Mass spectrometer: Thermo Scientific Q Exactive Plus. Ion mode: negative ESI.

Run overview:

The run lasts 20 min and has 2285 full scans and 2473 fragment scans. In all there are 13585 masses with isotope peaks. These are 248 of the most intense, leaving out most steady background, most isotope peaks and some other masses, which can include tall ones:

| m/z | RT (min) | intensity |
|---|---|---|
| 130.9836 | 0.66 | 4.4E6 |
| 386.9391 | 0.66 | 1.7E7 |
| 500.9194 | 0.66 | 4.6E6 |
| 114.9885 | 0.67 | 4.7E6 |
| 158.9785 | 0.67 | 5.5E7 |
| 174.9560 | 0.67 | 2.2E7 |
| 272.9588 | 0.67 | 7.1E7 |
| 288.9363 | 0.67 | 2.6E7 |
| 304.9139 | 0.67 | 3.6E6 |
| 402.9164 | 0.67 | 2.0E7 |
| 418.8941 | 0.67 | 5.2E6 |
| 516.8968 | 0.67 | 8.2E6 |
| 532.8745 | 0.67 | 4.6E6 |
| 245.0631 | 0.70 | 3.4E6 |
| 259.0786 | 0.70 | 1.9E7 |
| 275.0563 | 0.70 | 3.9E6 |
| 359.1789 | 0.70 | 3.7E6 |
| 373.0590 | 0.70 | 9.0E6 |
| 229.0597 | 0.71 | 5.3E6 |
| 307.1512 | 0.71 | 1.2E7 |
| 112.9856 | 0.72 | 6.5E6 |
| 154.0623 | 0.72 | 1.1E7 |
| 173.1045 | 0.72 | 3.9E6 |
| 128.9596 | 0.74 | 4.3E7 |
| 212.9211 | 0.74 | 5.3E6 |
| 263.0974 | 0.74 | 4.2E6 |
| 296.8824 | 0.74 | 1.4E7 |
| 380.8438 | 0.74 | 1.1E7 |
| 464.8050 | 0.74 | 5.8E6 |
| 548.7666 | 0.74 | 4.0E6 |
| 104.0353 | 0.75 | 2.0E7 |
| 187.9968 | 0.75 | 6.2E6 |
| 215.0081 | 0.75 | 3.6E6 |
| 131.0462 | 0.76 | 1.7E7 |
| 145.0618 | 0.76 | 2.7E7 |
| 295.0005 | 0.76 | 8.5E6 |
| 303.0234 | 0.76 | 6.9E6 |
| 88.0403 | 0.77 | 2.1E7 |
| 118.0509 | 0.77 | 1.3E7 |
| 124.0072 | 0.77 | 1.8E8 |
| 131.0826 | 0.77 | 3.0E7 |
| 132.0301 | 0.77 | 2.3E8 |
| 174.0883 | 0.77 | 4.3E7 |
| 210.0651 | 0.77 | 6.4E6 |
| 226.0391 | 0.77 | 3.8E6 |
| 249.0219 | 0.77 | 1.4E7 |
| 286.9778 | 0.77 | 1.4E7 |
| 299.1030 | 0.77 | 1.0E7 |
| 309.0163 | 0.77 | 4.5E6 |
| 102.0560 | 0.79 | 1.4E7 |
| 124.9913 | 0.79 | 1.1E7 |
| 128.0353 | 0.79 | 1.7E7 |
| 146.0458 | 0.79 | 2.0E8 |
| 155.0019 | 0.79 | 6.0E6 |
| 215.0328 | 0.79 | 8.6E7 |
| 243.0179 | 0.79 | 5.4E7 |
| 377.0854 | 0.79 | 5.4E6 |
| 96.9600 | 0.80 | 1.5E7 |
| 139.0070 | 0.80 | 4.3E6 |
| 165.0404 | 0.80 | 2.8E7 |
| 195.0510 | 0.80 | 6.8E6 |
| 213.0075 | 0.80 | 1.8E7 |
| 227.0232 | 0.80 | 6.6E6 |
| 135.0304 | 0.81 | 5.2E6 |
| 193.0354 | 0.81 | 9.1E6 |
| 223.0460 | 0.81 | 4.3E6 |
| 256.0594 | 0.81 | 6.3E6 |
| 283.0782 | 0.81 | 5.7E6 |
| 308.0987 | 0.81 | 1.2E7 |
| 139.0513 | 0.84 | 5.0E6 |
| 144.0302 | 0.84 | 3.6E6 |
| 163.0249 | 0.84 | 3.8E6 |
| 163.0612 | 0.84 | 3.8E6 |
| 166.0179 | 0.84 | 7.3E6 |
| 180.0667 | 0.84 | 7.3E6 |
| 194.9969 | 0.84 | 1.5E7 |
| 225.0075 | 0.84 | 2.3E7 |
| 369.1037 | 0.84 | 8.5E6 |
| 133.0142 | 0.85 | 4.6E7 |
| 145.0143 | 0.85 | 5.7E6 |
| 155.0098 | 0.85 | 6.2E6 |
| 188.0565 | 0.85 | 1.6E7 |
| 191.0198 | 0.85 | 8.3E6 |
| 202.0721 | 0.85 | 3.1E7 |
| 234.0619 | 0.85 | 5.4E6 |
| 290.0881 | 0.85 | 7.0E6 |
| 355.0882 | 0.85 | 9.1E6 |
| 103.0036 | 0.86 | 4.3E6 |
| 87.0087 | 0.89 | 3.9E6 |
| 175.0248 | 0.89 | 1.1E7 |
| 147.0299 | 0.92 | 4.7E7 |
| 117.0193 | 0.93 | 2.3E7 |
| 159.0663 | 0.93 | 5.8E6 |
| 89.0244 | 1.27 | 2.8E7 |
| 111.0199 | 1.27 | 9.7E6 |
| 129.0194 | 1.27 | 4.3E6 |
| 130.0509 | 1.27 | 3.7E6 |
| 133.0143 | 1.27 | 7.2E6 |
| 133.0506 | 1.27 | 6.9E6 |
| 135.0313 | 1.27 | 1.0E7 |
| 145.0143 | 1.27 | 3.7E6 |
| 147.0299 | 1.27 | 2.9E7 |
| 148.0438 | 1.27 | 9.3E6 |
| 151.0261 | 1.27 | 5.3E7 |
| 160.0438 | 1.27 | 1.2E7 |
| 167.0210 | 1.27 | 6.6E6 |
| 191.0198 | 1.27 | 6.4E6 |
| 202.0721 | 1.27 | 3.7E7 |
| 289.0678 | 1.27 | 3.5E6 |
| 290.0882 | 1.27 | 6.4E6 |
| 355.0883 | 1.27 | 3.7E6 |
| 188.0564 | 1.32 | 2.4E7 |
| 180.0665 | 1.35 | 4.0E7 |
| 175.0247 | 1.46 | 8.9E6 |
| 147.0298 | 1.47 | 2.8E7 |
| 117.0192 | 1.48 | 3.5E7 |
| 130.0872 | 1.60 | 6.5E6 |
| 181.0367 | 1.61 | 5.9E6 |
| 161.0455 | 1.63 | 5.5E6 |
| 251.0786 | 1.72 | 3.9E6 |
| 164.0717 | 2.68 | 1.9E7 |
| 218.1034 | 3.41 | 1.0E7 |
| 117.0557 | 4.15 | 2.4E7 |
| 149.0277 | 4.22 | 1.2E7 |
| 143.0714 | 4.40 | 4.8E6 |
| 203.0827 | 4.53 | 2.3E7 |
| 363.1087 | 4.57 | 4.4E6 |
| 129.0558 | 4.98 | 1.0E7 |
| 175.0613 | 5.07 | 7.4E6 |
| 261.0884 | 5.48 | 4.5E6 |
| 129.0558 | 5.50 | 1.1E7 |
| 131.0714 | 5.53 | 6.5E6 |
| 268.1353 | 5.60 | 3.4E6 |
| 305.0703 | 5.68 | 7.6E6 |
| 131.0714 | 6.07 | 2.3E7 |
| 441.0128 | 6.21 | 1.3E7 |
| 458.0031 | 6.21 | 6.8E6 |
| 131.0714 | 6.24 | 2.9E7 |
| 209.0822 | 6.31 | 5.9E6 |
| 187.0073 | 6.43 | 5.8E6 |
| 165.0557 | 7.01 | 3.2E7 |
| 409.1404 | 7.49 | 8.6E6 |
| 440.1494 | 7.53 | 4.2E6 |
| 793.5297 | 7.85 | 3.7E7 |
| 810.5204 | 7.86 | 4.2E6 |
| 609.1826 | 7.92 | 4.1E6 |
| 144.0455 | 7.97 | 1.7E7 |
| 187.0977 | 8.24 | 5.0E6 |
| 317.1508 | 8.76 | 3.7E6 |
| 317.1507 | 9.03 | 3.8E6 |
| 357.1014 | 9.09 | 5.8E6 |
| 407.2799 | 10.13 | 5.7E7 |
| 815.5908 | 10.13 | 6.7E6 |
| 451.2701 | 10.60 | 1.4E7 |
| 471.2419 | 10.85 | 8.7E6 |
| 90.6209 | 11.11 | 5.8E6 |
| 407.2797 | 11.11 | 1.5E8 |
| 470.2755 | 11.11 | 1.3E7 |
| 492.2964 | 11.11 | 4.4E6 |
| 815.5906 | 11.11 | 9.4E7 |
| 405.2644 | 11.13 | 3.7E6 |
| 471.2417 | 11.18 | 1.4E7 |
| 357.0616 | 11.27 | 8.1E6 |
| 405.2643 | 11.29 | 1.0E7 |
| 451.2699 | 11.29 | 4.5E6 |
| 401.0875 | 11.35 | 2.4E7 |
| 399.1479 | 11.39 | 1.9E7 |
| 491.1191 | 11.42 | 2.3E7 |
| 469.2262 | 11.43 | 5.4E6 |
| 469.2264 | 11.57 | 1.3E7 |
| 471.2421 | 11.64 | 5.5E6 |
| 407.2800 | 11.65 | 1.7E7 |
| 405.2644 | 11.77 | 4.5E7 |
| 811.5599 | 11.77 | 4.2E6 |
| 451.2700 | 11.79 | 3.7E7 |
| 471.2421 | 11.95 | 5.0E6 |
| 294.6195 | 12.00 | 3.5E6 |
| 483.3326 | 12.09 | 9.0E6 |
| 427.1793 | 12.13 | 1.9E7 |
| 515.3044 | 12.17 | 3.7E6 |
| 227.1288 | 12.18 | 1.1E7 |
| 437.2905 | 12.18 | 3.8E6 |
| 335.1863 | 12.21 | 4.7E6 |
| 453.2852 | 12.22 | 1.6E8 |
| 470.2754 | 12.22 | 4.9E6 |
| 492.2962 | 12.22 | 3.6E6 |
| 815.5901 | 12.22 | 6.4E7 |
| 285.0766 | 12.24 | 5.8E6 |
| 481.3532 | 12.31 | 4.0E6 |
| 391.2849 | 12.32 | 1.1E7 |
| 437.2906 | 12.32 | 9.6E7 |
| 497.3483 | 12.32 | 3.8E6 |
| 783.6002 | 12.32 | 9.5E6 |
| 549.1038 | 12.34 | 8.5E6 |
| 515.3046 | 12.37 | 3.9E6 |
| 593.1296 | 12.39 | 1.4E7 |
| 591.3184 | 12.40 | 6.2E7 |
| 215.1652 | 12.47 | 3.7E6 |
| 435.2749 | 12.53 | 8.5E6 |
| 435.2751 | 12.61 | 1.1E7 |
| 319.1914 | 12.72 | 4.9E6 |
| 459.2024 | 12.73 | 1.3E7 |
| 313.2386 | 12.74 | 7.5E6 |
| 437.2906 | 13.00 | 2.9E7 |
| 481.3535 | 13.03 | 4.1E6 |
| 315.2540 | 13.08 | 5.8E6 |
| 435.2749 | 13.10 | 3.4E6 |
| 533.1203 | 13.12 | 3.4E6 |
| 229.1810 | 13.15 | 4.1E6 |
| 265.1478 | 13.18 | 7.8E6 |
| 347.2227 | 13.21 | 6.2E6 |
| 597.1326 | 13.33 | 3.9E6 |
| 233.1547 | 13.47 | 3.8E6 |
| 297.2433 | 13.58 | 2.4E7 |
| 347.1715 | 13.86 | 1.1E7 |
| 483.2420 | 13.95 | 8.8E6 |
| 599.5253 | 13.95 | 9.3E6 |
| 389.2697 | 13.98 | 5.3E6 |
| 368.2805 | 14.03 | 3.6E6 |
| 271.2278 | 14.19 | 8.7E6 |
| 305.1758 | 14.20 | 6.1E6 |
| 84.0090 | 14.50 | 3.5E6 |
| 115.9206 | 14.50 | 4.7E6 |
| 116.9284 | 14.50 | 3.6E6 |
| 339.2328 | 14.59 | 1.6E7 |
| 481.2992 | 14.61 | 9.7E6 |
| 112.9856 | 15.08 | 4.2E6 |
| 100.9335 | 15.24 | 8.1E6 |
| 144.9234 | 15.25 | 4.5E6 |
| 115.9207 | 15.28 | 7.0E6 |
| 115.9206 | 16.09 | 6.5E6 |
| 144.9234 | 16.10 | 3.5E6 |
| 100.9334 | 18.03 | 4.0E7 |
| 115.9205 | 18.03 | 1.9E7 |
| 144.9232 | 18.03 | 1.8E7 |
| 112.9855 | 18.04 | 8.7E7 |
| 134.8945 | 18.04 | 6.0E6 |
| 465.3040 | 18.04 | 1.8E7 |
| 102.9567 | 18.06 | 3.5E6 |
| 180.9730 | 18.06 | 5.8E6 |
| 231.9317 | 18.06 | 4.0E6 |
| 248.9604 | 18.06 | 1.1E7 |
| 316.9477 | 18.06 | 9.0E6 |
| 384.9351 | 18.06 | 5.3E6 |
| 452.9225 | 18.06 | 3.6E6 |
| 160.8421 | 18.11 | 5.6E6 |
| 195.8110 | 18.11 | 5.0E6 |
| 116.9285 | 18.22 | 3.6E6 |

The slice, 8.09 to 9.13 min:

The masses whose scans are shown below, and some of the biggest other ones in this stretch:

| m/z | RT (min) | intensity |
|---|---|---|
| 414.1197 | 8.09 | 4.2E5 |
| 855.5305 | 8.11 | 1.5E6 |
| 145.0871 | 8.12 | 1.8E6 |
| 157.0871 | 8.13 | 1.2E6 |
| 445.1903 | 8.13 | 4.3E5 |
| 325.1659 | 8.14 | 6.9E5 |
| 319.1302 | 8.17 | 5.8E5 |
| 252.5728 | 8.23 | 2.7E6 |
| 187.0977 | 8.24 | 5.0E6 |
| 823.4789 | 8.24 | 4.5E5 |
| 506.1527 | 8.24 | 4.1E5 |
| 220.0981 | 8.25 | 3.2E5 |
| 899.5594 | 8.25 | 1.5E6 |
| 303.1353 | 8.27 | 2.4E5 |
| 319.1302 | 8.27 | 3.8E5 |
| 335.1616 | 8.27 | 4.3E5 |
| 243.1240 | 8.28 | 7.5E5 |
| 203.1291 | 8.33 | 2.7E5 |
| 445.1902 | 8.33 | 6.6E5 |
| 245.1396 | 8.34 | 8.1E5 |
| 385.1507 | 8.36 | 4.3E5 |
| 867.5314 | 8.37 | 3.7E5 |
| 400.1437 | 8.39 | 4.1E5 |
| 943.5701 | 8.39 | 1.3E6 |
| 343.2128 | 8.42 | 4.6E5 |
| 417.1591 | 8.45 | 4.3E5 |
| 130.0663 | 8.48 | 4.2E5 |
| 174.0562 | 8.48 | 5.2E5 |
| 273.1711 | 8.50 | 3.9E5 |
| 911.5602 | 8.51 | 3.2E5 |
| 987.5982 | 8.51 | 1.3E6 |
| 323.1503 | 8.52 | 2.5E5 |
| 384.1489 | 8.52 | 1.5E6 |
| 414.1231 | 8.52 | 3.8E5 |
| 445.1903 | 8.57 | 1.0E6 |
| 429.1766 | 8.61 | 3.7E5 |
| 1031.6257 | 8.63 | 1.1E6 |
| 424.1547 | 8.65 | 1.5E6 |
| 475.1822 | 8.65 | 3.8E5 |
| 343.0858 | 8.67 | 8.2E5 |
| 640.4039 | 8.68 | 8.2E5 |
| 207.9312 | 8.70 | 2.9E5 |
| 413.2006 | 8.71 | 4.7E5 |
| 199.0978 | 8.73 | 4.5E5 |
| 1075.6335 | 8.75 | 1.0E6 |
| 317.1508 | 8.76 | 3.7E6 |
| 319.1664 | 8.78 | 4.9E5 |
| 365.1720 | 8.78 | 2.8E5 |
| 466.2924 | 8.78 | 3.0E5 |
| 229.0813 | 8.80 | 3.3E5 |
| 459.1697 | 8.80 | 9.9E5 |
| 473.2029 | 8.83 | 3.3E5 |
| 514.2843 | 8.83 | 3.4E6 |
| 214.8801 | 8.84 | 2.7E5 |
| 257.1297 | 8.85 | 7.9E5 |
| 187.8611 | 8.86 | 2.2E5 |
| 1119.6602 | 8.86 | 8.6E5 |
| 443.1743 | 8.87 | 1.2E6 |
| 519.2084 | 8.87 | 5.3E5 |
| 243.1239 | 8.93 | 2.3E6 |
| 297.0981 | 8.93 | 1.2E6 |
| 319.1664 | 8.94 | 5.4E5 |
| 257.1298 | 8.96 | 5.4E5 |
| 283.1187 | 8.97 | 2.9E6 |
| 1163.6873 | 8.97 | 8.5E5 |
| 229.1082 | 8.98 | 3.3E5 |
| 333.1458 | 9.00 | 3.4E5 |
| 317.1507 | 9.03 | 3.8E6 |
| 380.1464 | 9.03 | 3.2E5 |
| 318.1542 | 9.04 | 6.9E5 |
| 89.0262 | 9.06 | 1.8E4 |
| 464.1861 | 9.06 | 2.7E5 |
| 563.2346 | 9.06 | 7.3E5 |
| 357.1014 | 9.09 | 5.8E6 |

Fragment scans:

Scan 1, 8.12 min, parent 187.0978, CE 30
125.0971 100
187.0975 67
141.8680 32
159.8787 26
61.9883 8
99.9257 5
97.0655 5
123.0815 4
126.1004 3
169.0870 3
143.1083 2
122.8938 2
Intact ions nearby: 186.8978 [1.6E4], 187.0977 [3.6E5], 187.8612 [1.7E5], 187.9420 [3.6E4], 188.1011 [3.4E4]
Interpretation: C9H15O4-; most likely C9H16O4 as [M-H]-. No structure assigned.
Chance of each structure for C9H16O4 [M-H]-: 0.30 Azelaic acid, O=C(O)CCCCCCCC(=O)O; 0.70 not listed

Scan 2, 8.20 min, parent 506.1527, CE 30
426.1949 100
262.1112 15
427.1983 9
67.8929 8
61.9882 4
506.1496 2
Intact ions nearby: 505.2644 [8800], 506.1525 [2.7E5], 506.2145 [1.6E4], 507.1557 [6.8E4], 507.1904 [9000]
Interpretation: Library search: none. Tentative formulas, best first: C21H32NO9S2-, score 0.17. Precursor loses SO3 to 426.1949.

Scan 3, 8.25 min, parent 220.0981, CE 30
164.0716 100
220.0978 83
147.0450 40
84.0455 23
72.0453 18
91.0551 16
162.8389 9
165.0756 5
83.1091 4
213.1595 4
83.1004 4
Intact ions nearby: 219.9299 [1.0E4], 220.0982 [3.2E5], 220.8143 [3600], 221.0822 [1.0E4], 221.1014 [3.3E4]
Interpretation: 3-phenyl-2-(propanoylamino)propanoic acid, CCC(=O)NC(Cc1ccccc1)C(=O)O; C12H15NO3, [M-H]-. No standard was run. Likely class: Carboxylic acids and derivatives.
Chance of each structure for C12H15NO3 [M-H]-: 0.93 3-phenyl-2-(propanoylamino)propanoic acid, CCC(=O)NC(Cc1ccccc1)C(=O)O; 0.07 not listed

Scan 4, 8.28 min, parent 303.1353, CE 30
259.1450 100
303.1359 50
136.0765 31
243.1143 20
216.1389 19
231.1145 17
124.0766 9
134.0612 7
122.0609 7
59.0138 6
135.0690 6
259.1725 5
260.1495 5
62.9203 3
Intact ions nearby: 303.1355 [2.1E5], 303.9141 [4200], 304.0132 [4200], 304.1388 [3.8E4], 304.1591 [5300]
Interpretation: Fragments: 259.1450 C15H19N2O2-, 243.1143 C14H15N2O2-, 216.1389 C14H18NO-, 136.0765 C8H10NO-. Ion formula C16H19N2O4-; adduct and structure open.

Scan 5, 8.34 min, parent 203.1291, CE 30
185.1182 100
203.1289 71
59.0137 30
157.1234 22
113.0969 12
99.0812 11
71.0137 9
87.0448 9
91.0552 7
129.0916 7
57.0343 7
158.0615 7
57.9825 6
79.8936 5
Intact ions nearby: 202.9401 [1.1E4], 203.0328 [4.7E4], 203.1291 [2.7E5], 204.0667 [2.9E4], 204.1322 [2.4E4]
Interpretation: Assigned ions: 185.1182 C10H17O3-, 157.1234 C9H17O2-, 113.0969 C7H13O-, 59.0137 C2H3O2-. Ion formula C10H19O4-; adduct and structure open.

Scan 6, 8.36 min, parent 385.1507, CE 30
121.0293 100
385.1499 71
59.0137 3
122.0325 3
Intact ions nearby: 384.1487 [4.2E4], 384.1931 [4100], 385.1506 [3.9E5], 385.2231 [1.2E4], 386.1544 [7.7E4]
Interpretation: C18H25O9-; most likely C18H26O9 as [M-H]-. No structure assigned. Likely class: Benzene and substituted derivatives.
Chance of each structure for C18H26O9 [M-H]-: 0.11 O=C(O)c1ccc(C(=O)OCCOCCOCCOCCOCCO)cc1 (in silico); 0.07 O=C(O)c1ccccc1C(=O)OCCOCCOCCOCCOCCO (in silico); 0.03 O=C(OCCOCCO)c1ccccc1C(=O)OCCOCCOCCO; 0.79 not listed

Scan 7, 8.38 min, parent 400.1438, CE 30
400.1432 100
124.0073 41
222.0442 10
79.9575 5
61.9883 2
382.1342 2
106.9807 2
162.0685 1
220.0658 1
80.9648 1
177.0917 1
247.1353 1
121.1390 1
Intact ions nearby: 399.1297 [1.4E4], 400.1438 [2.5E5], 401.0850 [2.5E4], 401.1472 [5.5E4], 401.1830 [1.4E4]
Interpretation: Assigned ions: 222.0442 C7H12NO5S-, 124.0073 C2H6NO3S-. C18H26NO7S-; most likely C18H27NO7S as [M-H]-. No structure assigned.

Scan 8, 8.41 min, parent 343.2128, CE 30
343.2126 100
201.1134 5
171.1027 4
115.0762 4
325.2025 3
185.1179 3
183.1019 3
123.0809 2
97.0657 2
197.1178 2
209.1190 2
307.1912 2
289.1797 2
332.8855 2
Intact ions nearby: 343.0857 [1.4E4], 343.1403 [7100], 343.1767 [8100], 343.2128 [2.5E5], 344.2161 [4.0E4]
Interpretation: Assigned product ions: 325.2025 C18H29O5-, 201.1134 C10H17O4-, 185.1179 C10H17O3-, 183.1019 C10H15O3-, 171.1027 C9H15O3-, 115.0762 C6H11O2-. Ion formula C18H31O6-; adduct and structure open.

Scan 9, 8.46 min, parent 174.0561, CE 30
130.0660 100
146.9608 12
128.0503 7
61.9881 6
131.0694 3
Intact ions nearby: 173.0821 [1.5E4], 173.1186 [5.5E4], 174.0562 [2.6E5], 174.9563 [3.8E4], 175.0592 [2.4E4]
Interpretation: Assigned ions: 130.0660 C9H8N-, 128.0503 C9H6N-. Ion formula C10H8NO2-; adduct and structure open.

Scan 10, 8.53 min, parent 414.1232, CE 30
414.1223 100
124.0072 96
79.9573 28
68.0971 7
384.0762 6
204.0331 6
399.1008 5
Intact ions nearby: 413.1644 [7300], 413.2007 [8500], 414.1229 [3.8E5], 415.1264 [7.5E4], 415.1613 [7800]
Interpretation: C18H24NO8S-; most likely C18H25NO8S as [M-H]-. No structure assigned.

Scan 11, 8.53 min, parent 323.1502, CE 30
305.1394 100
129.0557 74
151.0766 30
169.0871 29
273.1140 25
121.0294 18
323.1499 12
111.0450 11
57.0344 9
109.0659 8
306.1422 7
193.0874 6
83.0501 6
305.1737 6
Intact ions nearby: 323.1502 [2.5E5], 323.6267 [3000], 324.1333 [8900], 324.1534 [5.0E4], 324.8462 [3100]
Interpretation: C17H23O6-; most likely C17H24O6 as [M-H]-. No structure assigned.
Chance of each structure for C17H24O6 [M-H]-: 0.24 COc1cc(CCC(=O)CC(O)CCCCC(=O)O)ccc1O (in silico); 0.76 not listed

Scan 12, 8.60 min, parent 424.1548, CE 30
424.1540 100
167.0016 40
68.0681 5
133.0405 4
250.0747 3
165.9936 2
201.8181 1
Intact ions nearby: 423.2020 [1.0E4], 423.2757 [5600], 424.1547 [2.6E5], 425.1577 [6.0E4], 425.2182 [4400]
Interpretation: Domperidone, Oc1nc2ccccc2n1CCCN1CCC(n2c(O)nc3cc(Cl)ccc32)CC1; C22H24ClN5O2, [M-H]-. No standard was run. Likely class: Benzimidazoles.
Chance of each structure for C22H24ClN5O2 [M-H]-: 0.92 Domperidone, Oc1nc2ccccc2n1CCCN1CCC(n2c(O)nc3cc(Cl)ccc32)CC1; 0.08 not listed

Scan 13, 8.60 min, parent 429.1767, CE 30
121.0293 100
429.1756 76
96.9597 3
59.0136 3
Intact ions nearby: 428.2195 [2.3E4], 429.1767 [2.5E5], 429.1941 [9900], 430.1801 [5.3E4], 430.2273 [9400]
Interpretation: C20H29O10-; most likely C20H30O10 as [M-H]-. No structure assigned. Likely class: Benzene and substituted derivatives.
Chance of each structure for C20H30O10 [M-H]-: 0.15 O=C(O)c1ccc(C(=O)OCCOCCOCCOCCOCCOCCO)cc1 (in silico); 0.03 O=C(O)c1cccc(C(=O)OCCOCCOCCOCCOCCOCCO)c1 (in silico); 0.82 not listed

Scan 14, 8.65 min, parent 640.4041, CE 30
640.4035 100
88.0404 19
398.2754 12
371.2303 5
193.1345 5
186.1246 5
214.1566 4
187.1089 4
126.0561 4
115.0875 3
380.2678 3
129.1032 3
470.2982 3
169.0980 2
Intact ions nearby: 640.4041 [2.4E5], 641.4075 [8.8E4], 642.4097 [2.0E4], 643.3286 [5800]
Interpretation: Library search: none. Formula: undetermined.

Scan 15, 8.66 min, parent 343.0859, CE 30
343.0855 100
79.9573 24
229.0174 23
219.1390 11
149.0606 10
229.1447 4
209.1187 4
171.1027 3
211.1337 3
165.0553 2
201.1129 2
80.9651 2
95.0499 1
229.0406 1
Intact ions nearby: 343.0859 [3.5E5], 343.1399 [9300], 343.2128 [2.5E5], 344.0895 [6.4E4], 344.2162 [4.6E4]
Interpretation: Assigned product ions: 229.0174 C9H9O5S-, 219.1390 C14H19O2-, 209.1187 C12H17O3-, 149.0606 C9H9O2-. C15H19O7S-; most likely C15H20O7S as [M-H]-. No structure assigned.
Chance of each structure for C15H20O7S [M-H]-: 0.21 gamma-CEHC sulfate, Cc1c(OS(=O)(=O)O)cc2c(c1C)OC(C)(CCC(=O)O)CC2; 0.79 not listed

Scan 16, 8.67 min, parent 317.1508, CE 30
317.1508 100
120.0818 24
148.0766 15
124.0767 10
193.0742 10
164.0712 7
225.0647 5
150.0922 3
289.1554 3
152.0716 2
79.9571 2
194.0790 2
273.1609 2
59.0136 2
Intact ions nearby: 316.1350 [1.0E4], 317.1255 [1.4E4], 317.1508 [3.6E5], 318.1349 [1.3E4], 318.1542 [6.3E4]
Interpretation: C17H21N2O4-; most likely C17H22N2O4 as [M-H]-. No structure assigned.

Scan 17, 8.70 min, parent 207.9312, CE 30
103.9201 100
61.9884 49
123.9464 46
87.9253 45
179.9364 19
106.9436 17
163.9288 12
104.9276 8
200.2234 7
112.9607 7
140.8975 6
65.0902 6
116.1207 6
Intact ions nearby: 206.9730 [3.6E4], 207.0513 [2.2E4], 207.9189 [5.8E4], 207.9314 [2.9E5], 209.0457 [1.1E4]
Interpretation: Reads as inorganic or metal-containing ion.

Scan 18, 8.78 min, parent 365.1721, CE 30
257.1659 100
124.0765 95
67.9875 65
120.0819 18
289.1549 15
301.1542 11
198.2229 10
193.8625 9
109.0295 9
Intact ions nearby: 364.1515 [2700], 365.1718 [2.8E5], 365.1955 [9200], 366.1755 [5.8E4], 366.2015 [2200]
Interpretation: Fragments: 257.1659 C16H21N2O-, 124.0765 C7H10NO-, 120.0819 C8H10N-. Ion formula probably C18H25N2O6-.

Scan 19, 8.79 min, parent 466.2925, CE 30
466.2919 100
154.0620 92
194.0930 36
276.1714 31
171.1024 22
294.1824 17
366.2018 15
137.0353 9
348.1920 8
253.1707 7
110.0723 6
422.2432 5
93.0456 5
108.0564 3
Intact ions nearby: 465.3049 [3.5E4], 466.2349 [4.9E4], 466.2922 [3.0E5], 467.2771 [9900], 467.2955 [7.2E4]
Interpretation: Ion formula probably C24H40N3O6-.

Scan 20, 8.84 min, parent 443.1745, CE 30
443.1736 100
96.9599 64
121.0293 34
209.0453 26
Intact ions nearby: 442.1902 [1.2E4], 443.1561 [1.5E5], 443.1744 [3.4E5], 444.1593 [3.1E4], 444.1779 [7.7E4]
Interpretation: C21H31O8S-; most likely C21H32O8S as [M-H]-. No structure assigned. Likely class: Steroids and steroid derivatives. A better scan would help confirm this.
Chance of each structure for C21H32O8S [M-H]-: 0.12 CC12CCC(OS(=O)(=O)O)CC1=CCC1C2C(O)CC2(C)C1CCC2(O)C(=O)CO (in silico); 0.88 not listed

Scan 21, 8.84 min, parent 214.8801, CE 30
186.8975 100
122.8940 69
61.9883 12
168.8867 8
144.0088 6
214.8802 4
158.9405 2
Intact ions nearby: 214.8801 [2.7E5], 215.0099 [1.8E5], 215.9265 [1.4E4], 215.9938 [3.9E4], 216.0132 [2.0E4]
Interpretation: Reads as inorganic or metal-containing ion.

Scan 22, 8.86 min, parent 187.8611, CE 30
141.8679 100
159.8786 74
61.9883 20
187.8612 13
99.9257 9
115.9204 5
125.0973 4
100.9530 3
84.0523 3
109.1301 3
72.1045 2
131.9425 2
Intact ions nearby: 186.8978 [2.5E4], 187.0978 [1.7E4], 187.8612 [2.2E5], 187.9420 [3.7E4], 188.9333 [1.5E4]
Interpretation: Reads as inorganic or metal-containing ion.

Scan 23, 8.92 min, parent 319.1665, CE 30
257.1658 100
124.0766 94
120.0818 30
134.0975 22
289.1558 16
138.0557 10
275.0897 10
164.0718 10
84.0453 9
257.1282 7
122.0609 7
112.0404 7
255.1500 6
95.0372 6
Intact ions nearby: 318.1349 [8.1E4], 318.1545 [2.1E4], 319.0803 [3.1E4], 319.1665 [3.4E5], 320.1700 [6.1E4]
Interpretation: Assigned ions: 257.1658 C16H21N2O-, 124.0766 C7H10NO-. Ion formula probably C17H23N2O4-.

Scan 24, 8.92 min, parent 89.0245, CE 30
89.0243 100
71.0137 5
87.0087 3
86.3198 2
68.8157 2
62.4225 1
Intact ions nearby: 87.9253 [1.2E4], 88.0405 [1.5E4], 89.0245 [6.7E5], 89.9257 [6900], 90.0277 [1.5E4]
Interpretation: Ion formula C3H5O3-; adduct and structure open. A better scan would help confirm this.

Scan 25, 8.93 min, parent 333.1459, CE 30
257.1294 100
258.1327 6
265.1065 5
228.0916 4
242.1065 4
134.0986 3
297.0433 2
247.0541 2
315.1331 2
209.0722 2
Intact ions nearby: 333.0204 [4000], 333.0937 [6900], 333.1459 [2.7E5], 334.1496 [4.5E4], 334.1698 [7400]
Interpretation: Ion formula probably C17H21N2O5-. Another ion of the same compound would help confirm this.

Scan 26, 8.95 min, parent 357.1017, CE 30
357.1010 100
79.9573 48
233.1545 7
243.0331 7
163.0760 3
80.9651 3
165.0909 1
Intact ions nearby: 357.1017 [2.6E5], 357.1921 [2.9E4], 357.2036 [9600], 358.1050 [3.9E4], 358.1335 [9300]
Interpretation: [M-H]- of C16H22O7S; best candidate, uncertain: Cc1c(C)c2c(c(C)c1OS(=O)(=O)O)CCC(C)(CCC(=O)O)O2.
Chance of each structure for C16H22O7S [M-H]-: 0.68 Cc1c(C)c2c(c(C)c1OS(=O)(=O)O)CCC(C)(CCC(=O)O)O2; 0.09 Cc1c(C)c(OS(=O)(=O)O)c(C)c(CCC2(C)CCC(=O)O2)c1O; 0.23 not listed

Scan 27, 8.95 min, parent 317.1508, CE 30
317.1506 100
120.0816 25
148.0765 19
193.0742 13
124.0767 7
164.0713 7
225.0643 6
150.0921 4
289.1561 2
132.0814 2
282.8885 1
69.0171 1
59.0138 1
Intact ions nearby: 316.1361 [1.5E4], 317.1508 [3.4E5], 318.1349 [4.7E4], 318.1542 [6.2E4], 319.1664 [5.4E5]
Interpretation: C17H21N2O4-; most likely C17H22N2O4 as [M-H]-. No structure assigned.

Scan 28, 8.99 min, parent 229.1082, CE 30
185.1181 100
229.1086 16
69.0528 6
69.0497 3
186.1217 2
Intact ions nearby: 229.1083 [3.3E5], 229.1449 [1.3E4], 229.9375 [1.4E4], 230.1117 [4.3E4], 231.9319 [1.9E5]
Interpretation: C11H17O5-; most likely C11H18O5 as [M-H]-. No structure assigned.
Chance of each structure for C11H18O5 [M-H]-: 0.12 9-hydroxyhexylitaconic acid, C=C(C(=O)O)C(CCCCC(C)O)C(=O)O; 0.06 2-(6-hydroxyhexyl)-3-methylidenebutanedioic acid, C=C(C(=O)O)C(CCCCCCO)C(=O)O; 0.82 not listed

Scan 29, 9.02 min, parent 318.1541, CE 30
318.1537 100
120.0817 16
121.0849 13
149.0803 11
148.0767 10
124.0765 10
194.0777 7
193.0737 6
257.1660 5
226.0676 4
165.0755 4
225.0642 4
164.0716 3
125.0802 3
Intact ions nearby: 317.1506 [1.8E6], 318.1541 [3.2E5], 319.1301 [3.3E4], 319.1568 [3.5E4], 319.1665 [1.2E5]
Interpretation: Ion formula probably C17H21N2O4-. The selected precursor is its M+1 isotope peak.

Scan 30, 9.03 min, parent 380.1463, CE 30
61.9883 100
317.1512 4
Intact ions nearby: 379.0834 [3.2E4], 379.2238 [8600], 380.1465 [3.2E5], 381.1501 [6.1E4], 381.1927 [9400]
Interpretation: Appears at about the same time as scan 27, and the two masses fit one molecule, C17H22N2O4, as [M-H]- there and [M+NO3]- here. That would make the ion C17H22N3O7-.

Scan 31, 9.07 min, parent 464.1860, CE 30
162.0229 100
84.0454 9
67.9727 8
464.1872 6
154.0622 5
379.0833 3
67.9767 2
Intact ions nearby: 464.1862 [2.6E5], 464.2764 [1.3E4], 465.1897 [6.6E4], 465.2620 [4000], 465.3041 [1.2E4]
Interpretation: Ion formula probably C22H30N3O6S-.

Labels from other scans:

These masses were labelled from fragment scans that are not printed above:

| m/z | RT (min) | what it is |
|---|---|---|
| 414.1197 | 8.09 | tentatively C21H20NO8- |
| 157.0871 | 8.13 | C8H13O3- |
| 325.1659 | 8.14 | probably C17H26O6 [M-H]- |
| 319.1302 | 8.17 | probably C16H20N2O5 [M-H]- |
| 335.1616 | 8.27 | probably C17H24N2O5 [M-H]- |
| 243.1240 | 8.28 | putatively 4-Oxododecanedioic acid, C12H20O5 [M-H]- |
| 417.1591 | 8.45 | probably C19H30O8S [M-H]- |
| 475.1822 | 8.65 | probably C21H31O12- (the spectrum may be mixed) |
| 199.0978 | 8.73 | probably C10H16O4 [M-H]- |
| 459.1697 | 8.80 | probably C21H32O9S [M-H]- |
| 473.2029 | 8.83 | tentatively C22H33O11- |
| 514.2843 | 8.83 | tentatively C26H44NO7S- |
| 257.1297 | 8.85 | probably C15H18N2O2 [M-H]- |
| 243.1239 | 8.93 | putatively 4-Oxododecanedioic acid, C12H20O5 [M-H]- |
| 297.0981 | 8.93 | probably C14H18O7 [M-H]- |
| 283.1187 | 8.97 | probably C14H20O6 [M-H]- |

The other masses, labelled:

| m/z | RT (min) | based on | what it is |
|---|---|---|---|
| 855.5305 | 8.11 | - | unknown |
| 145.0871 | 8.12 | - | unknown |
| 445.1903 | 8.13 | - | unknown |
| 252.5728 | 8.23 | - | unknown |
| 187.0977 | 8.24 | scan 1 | probably C9H16O4 [M-H]- |
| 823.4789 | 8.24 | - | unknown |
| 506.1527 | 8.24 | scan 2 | unknown |
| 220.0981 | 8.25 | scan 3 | 3-phenyl-2-(propanoylamino)propanoic acid, C12H15NO3 [M-H]- |
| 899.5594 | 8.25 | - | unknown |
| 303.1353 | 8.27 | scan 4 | C16H19N2O4- |
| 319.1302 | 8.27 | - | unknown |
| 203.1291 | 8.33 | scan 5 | C10H19O4- |
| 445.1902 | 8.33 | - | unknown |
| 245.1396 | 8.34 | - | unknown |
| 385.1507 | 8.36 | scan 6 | probably C18H26O9 [M-H]- |
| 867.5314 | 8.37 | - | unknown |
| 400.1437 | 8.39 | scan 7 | probably C18H27NO7S [M-H]- |
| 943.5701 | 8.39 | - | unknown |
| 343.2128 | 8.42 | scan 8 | C18H31O6- |
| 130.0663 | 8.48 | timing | probably an in-source fragment of the molecule that gives 174.0562 (C10H8NO2-) |
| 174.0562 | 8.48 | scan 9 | C10H8NO2- |
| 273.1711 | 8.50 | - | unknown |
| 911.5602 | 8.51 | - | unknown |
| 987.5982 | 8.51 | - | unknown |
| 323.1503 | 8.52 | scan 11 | probably C17H24O6 [M-H]- |
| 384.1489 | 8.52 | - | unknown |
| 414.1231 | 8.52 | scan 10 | probably C18H25NO8S [M-H]- |
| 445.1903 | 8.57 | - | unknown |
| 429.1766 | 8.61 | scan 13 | probably C20H30O10 [M-H]- |
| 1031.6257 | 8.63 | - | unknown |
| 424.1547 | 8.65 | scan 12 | Domperidone, C22H24ClN5O2 [M-H]- |
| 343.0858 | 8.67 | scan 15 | probably C15H20O7S [M-H]- |
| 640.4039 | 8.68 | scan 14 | unknown |
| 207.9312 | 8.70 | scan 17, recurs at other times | probably an inorganic or metal-containing ion (perhaps background, or a peak's tail) |
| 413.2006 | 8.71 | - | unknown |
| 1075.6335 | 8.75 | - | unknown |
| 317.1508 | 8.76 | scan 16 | probably C17H22N2O4 [M-H]- |
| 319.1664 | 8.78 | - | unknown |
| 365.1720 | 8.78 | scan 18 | tentatively C18H25N2O6- |
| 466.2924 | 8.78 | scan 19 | tentatively C24H40N3O6- |
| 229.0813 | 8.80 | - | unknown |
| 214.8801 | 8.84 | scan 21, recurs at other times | probably an inorganic or metal-containing ion (perhaps background, or a peak's tail) |
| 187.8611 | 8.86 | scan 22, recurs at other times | probably an inorganic or metal-containing ion (perhaps background, or a peak's tail) |
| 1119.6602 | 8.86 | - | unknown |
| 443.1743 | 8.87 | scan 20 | probably C21H32O8S [M-H]- |
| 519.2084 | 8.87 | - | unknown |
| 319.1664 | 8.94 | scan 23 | tentatively C17H23N2O4- |
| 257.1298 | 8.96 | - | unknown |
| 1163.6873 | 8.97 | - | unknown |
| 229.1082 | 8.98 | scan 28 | probably C11H18O5 [M-H]- |
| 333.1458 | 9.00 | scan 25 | tentatively C17H21N2O5- |
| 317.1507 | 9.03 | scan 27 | probably C17H22N2O4 [M-H]- |
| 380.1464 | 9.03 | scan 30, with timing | probably [M+NO3]- of the molecule that gives 317.1507 (C17H22N2O4) |
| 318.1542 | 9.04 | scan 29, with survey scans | probably an isotope peak of 317.1507 |
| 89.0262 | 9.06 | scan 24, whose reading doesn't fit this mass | unknown |
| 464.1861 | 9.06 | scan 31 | tentatively C22H30N3O6S- |
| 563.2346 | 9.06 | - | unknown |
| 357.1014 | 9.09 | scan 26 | tentatively Cc1c(C)c2c(c(C)c1OS(=O)(=O)O)CCC(C)(CCC(=O)O)O2, C16H22O7S [M-H]- |

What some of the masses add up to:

- At 9.03 min, 2 masses probably come from one molecule, C17H22N2O4: 317.1507 [M-H]- and 380.1464 [M+NO3]-.